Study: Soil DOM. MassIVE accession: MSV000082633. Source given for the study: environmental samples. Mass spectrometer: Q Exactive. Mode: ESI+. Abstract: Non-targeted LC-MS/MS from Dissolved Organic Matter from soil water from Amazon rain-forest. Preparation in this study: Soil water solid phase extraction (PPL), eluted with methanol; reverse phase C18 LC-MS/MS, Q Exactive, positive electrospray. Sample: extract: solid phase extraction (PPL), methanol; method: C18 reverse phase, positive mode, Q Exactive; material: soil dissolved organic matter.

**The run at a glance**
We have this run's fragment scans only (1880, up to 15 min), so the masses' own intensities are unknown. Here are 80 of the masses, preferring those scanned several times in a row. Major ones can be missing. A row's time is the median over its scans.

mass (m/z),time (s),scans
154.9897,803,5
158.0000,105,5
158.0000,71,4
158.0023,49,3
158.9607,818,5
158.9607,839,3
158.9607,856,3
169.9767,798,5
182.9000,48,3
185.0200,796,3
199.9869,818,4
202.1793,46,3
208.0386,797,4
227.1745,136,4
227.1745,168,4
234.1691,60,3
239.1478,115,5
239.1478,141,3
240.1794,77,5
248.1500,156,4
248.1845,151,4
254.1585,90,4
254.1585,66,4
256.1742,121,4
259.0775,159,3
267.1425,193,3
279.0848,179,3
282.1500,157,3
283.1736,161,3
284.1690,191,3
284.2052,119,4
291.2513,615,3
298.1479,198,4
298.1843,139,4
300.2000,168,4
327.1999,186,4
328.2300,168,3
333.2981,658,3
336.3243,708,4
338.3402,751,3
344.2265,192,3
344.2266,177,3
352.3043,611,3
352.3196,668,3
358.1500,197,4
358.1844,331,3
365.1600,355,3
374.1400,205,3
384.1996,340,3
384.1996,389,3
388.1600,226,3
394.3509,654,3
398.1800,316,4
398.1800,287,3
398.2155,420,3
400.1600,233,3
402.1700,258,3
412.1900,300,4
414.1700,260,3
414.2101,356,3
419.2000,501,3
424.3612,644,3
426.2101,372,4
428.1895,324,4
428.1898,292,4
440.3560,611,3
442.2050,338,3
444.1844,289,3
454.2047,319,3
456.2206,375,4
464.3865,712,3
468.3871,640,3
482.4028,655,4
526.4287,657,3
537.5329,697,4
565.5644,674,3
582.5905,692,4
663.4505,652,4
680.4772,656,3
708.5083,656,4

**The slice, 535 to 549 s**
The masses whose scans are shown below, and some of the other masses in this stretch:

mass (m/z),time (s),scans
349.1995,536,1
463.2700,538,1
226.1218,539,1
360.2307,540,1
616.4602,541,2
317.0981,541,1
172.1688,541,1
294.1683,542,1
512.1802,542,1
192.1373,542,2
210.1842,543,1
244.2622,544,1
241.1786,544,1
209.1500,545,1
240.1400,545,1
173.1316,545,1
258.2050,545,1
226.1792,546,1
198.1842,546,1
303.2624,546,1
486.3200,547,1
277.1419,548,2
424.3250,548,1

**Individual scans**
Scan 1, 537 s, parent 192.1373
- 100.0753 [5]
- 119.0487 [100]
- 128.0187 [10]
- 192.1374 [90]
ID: The ion is C12H18NO+. Estimated probability 1.00. Class: Benzene and substituted derivatives.
Assigned peaks:
- 192.1374 C12H18NO+ (precursor)
- 119.0487 C8H7O+ (C4H11N lost)
- 100.0753 C5H10NO+ (C7H8 lost)

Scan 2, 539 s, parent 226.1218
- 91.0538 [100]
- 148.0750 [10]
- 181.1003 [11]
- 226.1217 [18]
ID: The ion is C15H16NO+. Estimated probability 1.00.
Assigned peaks:
- 226.1217 C15H16NO+ (precursor)
- 181.1003 C14H13+ (CH3NO lost)
- 148.0750 C9H10NO+ (C6H6 lost)
- 91.0538 C7H7+ (C8H9NO lost)

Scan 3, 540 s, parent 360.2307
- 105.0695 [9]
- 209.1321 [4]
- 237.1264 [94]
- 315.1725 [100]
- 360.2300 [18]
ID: The ion is C25H30NO+. Estimated probability 1.00. Class: Benzene and substituted derivatives.
Assigned peaks:
- 360.2300 C25H30NO+ (precursor)
- 315.1725 C23H23O+ (C2H7N lost)
- 237.1264 C17H17O+ (C8H13N lost)
- 105.0695 C8H9+

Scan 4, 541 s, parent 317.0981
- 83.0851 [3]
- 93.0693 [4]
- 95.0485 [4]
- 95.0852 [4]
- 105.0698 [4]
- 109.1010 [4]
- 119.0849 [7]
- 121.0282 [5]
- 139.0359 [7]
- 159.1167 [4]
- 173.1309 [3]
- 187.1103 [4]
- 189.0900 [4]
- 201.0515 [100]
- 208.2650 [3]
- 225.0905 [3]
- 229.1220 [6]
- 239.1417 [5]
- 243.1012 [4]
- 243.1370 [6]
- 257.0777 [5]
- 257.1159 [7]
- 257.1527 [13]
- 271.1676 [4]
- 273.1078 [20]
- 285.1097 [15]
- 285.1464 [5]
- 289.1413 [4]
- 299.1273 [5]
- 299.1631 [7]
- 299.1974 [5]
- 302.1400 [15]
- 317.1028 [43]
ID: Tentative composition C15H18NaO6+. Estimated probability 0.79.
Assigned peaks:
- 273.1078 C14H18NaO4+ (CO2 lost)
- 257.0777 C13H14NaO4+ (C2H4O2 lost)
- 201.0515 C10H10NaO3+ (C5H8O3 lost)
- 189.0900 C12H13O2+ (C3H5NaO4 lost)
- 139.0359 C5H8NaO3+ (C10H10O3 lost)
- 121.0282 C7H5O2+ (C8H13NaO4 lost)
- 119.0849 C9H11+ (C6H7NaO6 lost)
- 109.1010 C8H13+
- 105.0698 C8H9+
- 95.0852 C7H11+

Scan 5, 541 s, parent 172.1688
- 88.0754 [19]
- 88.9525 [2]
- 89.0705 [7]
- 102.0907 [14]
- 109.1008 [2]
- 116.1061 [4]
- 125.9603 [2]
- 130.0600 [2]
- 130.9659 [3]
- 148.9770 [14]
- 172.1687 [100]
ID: Ion C10H22NO+, likely [M+H]+ of C10H21NO; structure open. Estimated probability 0.97.
Assigned peaks:
- 172.1687 C10H22NO+ (precursor)
- 116.1061 C6H14NO+ (C4H8 lost)
- 109.1008 C8H13+
- 102.0907 C5H12NO+ (C5H10 lost)
- 88.0754 C4H10NO+ (C6H12 lost)
Candidates for C10H21NO [M+H]+, with the chance of each:
- Decanamide, CCCCCCCCCC(N)=O: 0.12
- N,N-Dimethyloctanamide, CCCCCCCC(=O)N(C)C: 0.07
- not listed: 0.81

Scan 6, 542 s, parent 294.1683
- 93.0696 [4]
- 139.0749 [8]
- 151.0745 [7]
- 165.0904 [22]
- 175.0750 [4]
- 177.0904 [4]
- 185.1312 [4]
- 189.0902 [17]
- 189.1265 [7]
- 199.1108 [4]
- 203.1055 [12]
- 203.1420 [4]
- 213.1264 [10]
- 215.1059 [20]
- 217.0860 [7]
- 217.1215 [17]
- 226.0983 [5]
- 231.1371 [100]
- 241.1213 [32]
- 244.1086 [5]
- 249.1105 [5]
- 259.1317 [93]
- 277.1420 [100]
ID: Level 3: related to the [M+NH4]+ ion of 5,8-dimethyl-1-methylidene-4,5,5a,6,9,9a-hexahydro-3aH-azuleno[6,5-b]furan-2,7-dione, C=C1C(=O)OC2CC(C)C3CC(=O)C(C)=C3CC12, with +CH2O (+30.0106 Da). Likely C16H20O4, observed as [M+NH4]+. The scaffold is a hypothesis.
Assigned peaks:
- 277.1420 C16H21O4+ (NH3 lost)
- 259.1317 C16H19O3+ (H2O + NH3 lost)
- 241.1213 C16H17O2+ (2 H2O + NH3 lost)
- 231.1371 C15H19O2+ (CH5NO2 lost)
- 217.1215 C14H17O2+ (C2H7NO2 lost)
- 215.1059 C14H15O2+
- 213.1264 C15H17O+
- 203.1055 C13H15O2+ (C3H9NO2 lost)
- 189.1265 C13H17O+ (C3H7NO3 lost)
- 177.0904 C11H13O2+ (C5H11NO2 lost)
- 175.0750 C11H11O2+ (C5H13NO2 lost)
- 165.0904 C10H13O2+ (C6H11NO2 lost)
- 151.0745 C9H11O2+ (C7H13NO2 lost)
- 139.0749 C8H11O2+ (C8H13NO2 lost)

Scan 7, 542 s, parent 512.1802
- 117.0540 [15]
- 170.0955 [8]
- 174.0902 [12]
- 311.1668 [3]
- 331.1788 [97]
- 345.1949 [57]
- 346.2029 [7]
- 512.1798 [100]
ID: Low-mass fragments fit 170.0955 C12H12N+, 117.0540 C5H9O3+. No formula scored well. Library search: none.

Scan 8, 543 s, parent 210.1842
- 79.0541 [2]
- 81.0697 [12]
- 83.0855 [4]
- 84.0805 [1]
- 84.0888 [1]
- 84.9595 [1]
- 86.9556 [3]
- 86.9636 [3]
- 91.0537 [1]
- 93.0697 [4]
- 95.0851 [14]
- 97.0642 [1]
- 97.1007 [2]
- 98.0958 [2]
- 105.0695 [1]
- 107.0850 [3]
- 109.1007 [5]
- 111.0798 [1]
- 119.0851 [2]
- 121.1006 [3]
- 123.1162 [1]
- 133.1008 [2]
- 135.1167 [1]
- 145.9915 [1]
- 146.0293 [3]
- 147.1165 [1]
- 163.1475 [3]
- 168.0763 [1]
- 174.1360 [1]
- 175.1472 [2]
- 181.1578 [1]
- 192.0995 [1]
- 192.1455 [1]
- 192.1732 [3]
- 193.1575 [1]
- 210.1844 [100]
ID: The ion is C13H24NO+. Estimated probability 1.00.
Assigned peaks:
- 210.1844 C13H24NO+ (precursor)
- 193.1575 C13H21O+ (NH3 lost)
- 192.1732 C13H22N+ (H2O lost)
- 181.1578 C12H21O+ (CH3N lost)
- 175.1472 C13H19+ (H2O + NH3 lost)
- 163.1475 C12H19+ (CH5NO lost)
- 147.1165 C11H15+
- 133.1008 C10H13+
- 123.1162 C9H15+ (C4H9NO lost)
- 121.1006 C9H13+ (C4H11NO lost)
- 111.0798 C7H11O+ (C6H13N lost)
- 109.1007 C8H13+ (C5H11NO lost)
- 107.0850 C8H11+ (C5H13NO lost)
- 105.0695 C8H9+
- 98.0958 C6H12N+ (C7H12O lost)
- 97.1007 C7H13+ (C6H11NO lost)
- 97.0642 C6H9O+ (C7H15N lost)
- 95.0851 C7H11+ (C6H13NO lost)
- 93.0697 C7H9+ (C6H15NO lost)
- 84.0805 C5H10N+ (C8H14O lost)
- 83.0855 C6H11+ (C7H13NO lost)
- 81.0697 C6H9+ (C7H15NO lost)
- 79.0541 C6H7+ (C7H17NO lost)

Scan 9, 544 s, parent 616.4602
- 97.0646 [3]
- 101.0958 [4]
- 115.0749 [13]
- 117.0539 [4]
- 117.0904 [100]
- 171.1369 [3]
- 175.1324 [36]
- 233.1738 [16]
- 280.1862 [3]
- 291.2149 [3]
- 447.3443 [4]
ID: [M+NH4]+ of C30H62O11: PPG (10), CC(O)COC(C)COC(C)COC(C)COC(C)COC(C)COC(C)COC(C)COC(C)COC(C)CO, or an isomer much like it. Estimated probability 0.94. Class: Organooxygen compounds.
Assigned peaks:
- 233.1738 C12H25O4+
- 175.1324 C9H19O3+
- 117.0904 C6H13O2+
- 115.0749 C6H11O2+
Candidates for C30H62O11 [M+NH4]+, with the chance of each:
- PPG (10), CC(O)COC(C)COC(C)COC(C)COC(C)COC(C)COC(C)COC(C)COC(C)COC(C)CO: 0.47
- CC(O)COC(C)COC(C)COC(C)COC(C)COCC(C)OCC(C)OCC(C)OCC(C)OCC(C)O: 0.10
- not listed: 0.43

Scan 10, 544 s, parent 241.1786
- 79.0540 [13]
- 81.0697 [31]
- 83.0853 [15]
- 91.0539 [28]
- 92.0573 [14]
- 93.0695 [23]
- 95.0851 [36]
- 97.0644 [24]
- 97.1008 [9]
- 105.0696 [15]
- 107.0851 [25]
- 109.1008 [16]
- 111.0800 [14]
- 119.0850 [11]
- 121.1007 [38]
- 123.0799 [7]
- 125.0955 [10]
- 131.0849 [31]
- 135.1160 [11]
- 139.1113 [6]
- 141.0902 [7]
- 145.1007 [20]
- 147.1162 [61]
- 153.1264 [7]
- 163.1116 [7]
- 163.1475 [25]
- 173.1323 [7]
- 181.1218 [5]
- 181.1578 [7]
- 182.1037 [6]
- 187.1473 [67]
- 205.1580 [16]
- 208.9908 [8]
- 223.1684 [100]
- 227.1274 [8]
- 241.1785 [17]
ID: A weak lead: FA 14:2;O, C14H24O3, [M+H]+. Estimated probability 0.50.
Assigned peaks:
- 241.1785 C14H25O3+ (precursor)
- 223.1684 C14H23O2+ (H2O lost)
- 205.1580 C14H21O+ (2 H2O lost)
- 187.1473 C14H19+ (3 H2O lost)
- 181.1578 C12H21O+ (C2H4O2 lost)
- 181.1218 C11H17O2+ (C3H8O lost)
- 173.1323 C13H17+
- 163.1475 C12H19+ (C2H6O3 lost)
- 163.1116 C11H15O+
- 153.1264 C10H17O+ (C4H8O2 lost)
- 147.1162 C11H15+
- 145.1007 C11H13+
- 141.0902 C8H13O2+ (C6H12O lost)
- 139.1113 C9H15O+ (C5H10O2 lost)
- 135.1160 C10H15+ (C4H10O3 lost)
- 131.0849 C10H11+
- 125.0955 C8H13O+ (C6H12O2 lost)
- 123.0799 C8H11O+ (C6H14O2 lost)
- 121.1007 C9H13+ (C5H12O3 lost)
- 119.0850 C9H11+
- 111.0800 C7H11O+ (C7H14O2 lost)
- 109.1008 C8H13+ (C6H12O3 lost)
- 107.0851 C8H11+ (C6H14O3 lost)
- 105.0696 C8H9+
- 97.1008 C7H13+ (C7H12O3 lost)
- 97.0644 C6H9O+ (C8H16O2 lost)
- 95.0851 C7H11+ (C7H14O3 lost)
- 93.0695 C7H9+ (C7H16O3 lost)
- 91.0539 C7H7+
- 83.0853 C6H11+ (C8H14O3 lost)
- 81.0697 C6H9+ (C8H16O3 lost)
- 79.0540 C6H7+ (C8H18O3 lost)

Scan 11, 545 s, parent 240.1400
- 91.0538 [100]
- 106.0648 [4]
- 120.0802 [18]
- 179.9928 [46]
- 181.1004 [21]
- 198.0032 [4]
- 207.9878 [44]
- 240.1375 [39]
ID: Low-mass fragments fit 120.0802 C8H10N+, 91.0538 C7H7+. No formula scored well. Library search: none.

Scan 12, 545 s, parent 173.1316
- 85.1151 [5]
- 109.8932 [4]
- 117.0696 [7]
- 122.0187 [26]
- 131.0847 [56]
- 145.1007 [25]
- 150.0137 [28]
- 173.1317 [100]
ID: The ion is C13H17+. Estimated probability 0.95.
Assigned peaks:
- 173.1317 C13H17+ (precursor)
- 145.1007 C11H13+ (C2H4 lost)
- 131.0847 C10H11+ (C3H6 lost)
- 117.0696 C9H9+ (C4H8 lost)
Candidates for C13H18O [M+H-H2O]+, with the chance of each:
- 1,4,4-trimethyl-2,3-dihydronaphthalen-1-ol, CC1(C)CCC(C)(O)c2ccccc21: 0.04
- 2-(5,6,7,8-tetrahydronaphthalen-2-yl)propan-2-ol, CC(C)(O)c1ccc2c(c1)CCCC2: 0.04
- 2-(5,6,7,8-tetrahydronaphthalen-1-yl)propan-2-ol, CC(C)(O)c1cccc2c1CCCC2: 0.03
- not listed: 0.89

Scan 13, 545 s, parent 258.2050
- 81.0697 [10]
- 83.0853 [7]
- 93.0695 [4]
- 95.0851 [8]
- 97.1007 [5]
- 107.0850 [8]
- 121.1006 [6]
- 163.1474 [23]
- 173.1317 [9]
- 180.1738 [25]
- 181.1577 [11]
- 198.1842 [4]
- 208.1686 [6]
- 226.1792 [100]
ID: Appears at about the same time as scan 10, and together they fit one molecule, C14H24O3, as [M+H]+ there and [M+NH4]+ here. The ion is then C14H28NO3+.
Assigned peaks:
- 226.1792 C13H24NO2+ (CH4O lost)
- 208.1686 C13H22NO+
- 198.1842 C12H24NO+ (C2H4O2 lost)
- 181.1577 C12H21O+ (C2H7NO2 lost)
- 180.1738 C12H22N+ (C2H6O3 lost)
- 173.1317 C13H17+
- 163.1474 C12H19+
- 121.1006 C9H13+
- 107.0850 C8H11+
- 97.1007 C7H13+ (C7H15NO3 lost)
- 95.0851 C7H11+ (C7H17NO3 lost)
- 83.0853 C6H11+ (C8H17NO3 lost)
- 81.0697 C6H9+ (C8H19NO3 lost)

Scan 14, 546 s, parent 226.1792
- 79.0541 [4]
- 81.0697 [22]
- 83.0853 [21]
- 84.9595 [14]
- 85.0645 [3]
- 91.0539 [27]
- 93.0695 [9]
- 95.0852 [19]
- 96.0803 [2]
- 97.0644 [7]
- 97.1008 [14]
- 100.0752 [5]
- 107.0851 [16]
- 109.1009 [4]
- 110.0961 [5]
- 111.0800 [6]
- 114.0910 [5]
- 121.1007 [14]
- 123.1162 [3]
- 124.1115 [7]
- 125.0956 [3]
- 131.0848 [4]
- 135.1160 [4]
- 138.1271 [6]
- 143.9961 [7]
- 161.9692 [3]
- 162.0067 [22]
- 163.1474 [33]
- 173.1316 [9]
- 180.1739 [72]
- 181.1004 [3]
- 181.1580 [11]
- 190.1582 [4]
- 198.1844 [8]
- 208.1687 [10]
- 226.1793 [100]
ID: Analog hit: Brassylic acid | O=C(O)CCCCCCCCCCCC(=O)O | [M+H-H2O]+ | delta -0.9840 | +HN -O. That gives C13H24NO2+. The link is tentative.
Assigned peaks:
- 226.1793 C13H24NO2+ (precursor)
- 208.1687 C13H22NO+ (H2O lost)
- 190.1582 C13H20N+ (2 H2O lost)
- 181.1580 C12H21O+ (CH3NO lost)
- 180.1739 C12H22N+ (CH2O2 lost)
- 173.1316 C13H17+ (2 H2O + NH3 lost)
- 163.1474 C12H19+ (CH5NO2 lost)
- 138.1271 C9H16N+ (C4H8O2 lost)
- 135.1160 C10H15+ (C3H9NO2 lost)
- 131.0848 C10H11+
- 125.0956 C8H13O+ (C5H11NO lost)
- 124.1115 C8H14N+ (C5H10O2 lost)
- 123.1162 C9H15+ (C4H9NO2 lost)
- 121.1007 C9H13+ (C4H11NO2 lost)
- 114.0910 C6H12NO+ (C7H12O lost)
- 111.0800 C7H11O+ (C6H13NO lost)
- 110.0961 C7H12N+ (C6H12O2 lost)
- 109.1009 C8H13+ (C5H11NO2 lost)
- 107.0851 C8H11+ (C5H13NO2 lost)
- 100.0752 C5H10NO+ (C8H14O lost)
- 97.1008 C7H13+ (C6H11NO2 lost)
- 97.0644 C6H9O+ (C7H15NO lost)
- 96.0803 C6H10N+ (C7H14O2 lost)
- 95.0852 C7H11+ (C6H13NO2 lost)
- 93.0695 C7H9+ (C6H15NO2 lost)
- 91.0539 C7H7+
- 85.0645 C5H9O+ (C8H15NO lost)
- 83.0853 C6H11+ (C7H13NO2 lost)
- 81.0697 C6H9+ (C7H15NO2 lost)
- 79.0541 C6H7+ (C7H17NO2 lost)

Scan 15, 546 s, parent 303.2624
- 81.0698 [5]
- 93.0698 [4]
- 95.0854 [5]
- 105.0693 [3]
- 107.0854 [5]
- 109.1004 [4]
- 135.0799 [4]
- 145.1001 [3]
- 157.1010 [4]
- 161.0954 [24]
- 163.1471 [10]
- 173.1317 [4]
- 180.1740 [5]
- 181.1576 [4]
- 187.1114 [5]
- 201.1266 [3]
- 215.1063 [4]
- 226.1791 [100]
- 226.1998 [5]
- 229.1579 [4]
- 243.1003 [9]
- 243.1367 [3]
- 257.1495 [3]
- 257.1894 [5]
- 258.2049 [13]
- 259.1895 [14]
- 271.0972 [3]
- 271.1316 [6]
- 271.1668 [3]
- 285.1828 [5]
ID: Tentative composition C16H35N2O3+. Estimated probability 0.60.
Assigned peaks:
- 258.2049 C14H28NO3+ (C2H7N lost)
- 226.1791 C13H24NO2+
- 163.1471 C12H19+
- 161.0954 C11H13O+
- 109.1004 C8H13+
- 107.0854 C8H11+
- 95.0854 C7H11+
- 81.0698 C6H9+

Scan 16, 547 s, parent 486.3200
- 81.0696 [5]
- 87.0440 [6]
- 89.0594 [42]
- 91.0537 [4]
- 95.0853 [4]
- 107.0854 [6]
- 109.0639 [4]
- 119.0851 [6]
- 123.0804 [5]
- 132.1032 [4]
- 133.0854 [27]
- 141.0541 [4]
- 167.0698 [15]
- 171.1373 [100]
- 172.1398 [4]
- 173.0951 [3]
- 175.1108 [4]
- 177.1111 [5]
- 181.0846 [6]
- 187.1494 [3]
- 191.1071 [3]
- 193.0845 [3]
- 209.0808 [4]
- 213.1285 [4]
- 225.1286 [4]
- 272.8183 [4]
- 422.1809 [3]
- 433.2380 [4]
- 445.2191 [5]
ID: Low-mass fragments fit 171.1373 C10H19O2+, 167.0698 C9H11O3+, 133.0854 C6H13O3+, 123.0804 C8H11O+, 119.0851 C9H11+, 107.0854 C8H11+, 89.0594 C4H9O2+, 87.0440 C4H7O2+. No formula scored well. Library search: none.

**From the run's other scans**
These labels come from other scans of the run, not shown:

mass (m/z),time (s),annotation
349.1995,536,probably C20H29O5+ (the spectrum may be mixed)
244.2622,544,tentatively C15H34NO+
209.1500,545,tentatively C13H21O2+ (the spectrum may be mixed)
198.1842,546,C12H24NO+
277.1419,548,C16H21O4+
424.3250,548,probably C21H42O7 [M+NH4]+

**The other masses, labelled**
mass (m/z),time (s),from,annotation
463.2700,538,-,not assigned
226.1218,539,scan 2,C15H16NO+
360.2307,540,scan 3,C25H30NO+
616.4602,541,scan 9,"PPG (10) or an isomer, C30H62O11 [M+NH4]+, usually a lab contaminant"
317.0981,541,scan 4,tentatively C15H18NaO6+
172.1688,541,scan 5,probably C10H21NO [M+H]+
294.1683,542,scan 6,probably C16H20O4 [M+NH4]+
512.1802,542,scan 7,not assigned
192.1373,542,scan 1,C12H18NO+
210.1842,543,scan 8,C13H24NO+
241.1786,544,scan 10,"tentatively FA 14:2;O, C14H24O3 [M+H]+"
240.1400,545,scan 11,not assigned
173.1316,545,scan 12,C13H17+
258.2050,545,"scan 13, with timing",probably [M+NH4]+ of the molecule that gives 241.1786 (tentatively FA 14:2;O)
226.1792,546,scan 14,C13H24NO2+
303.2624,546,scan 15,tentatively C16H35N2O3+
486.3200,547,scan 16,not assigned

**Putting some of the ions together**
- At 544 s, 2 masses probably come from one molecule, tentatively FA 14:2;O (C14H24O3): 241.1786 [M+H]+ and 258.2050 [M+NH4]+.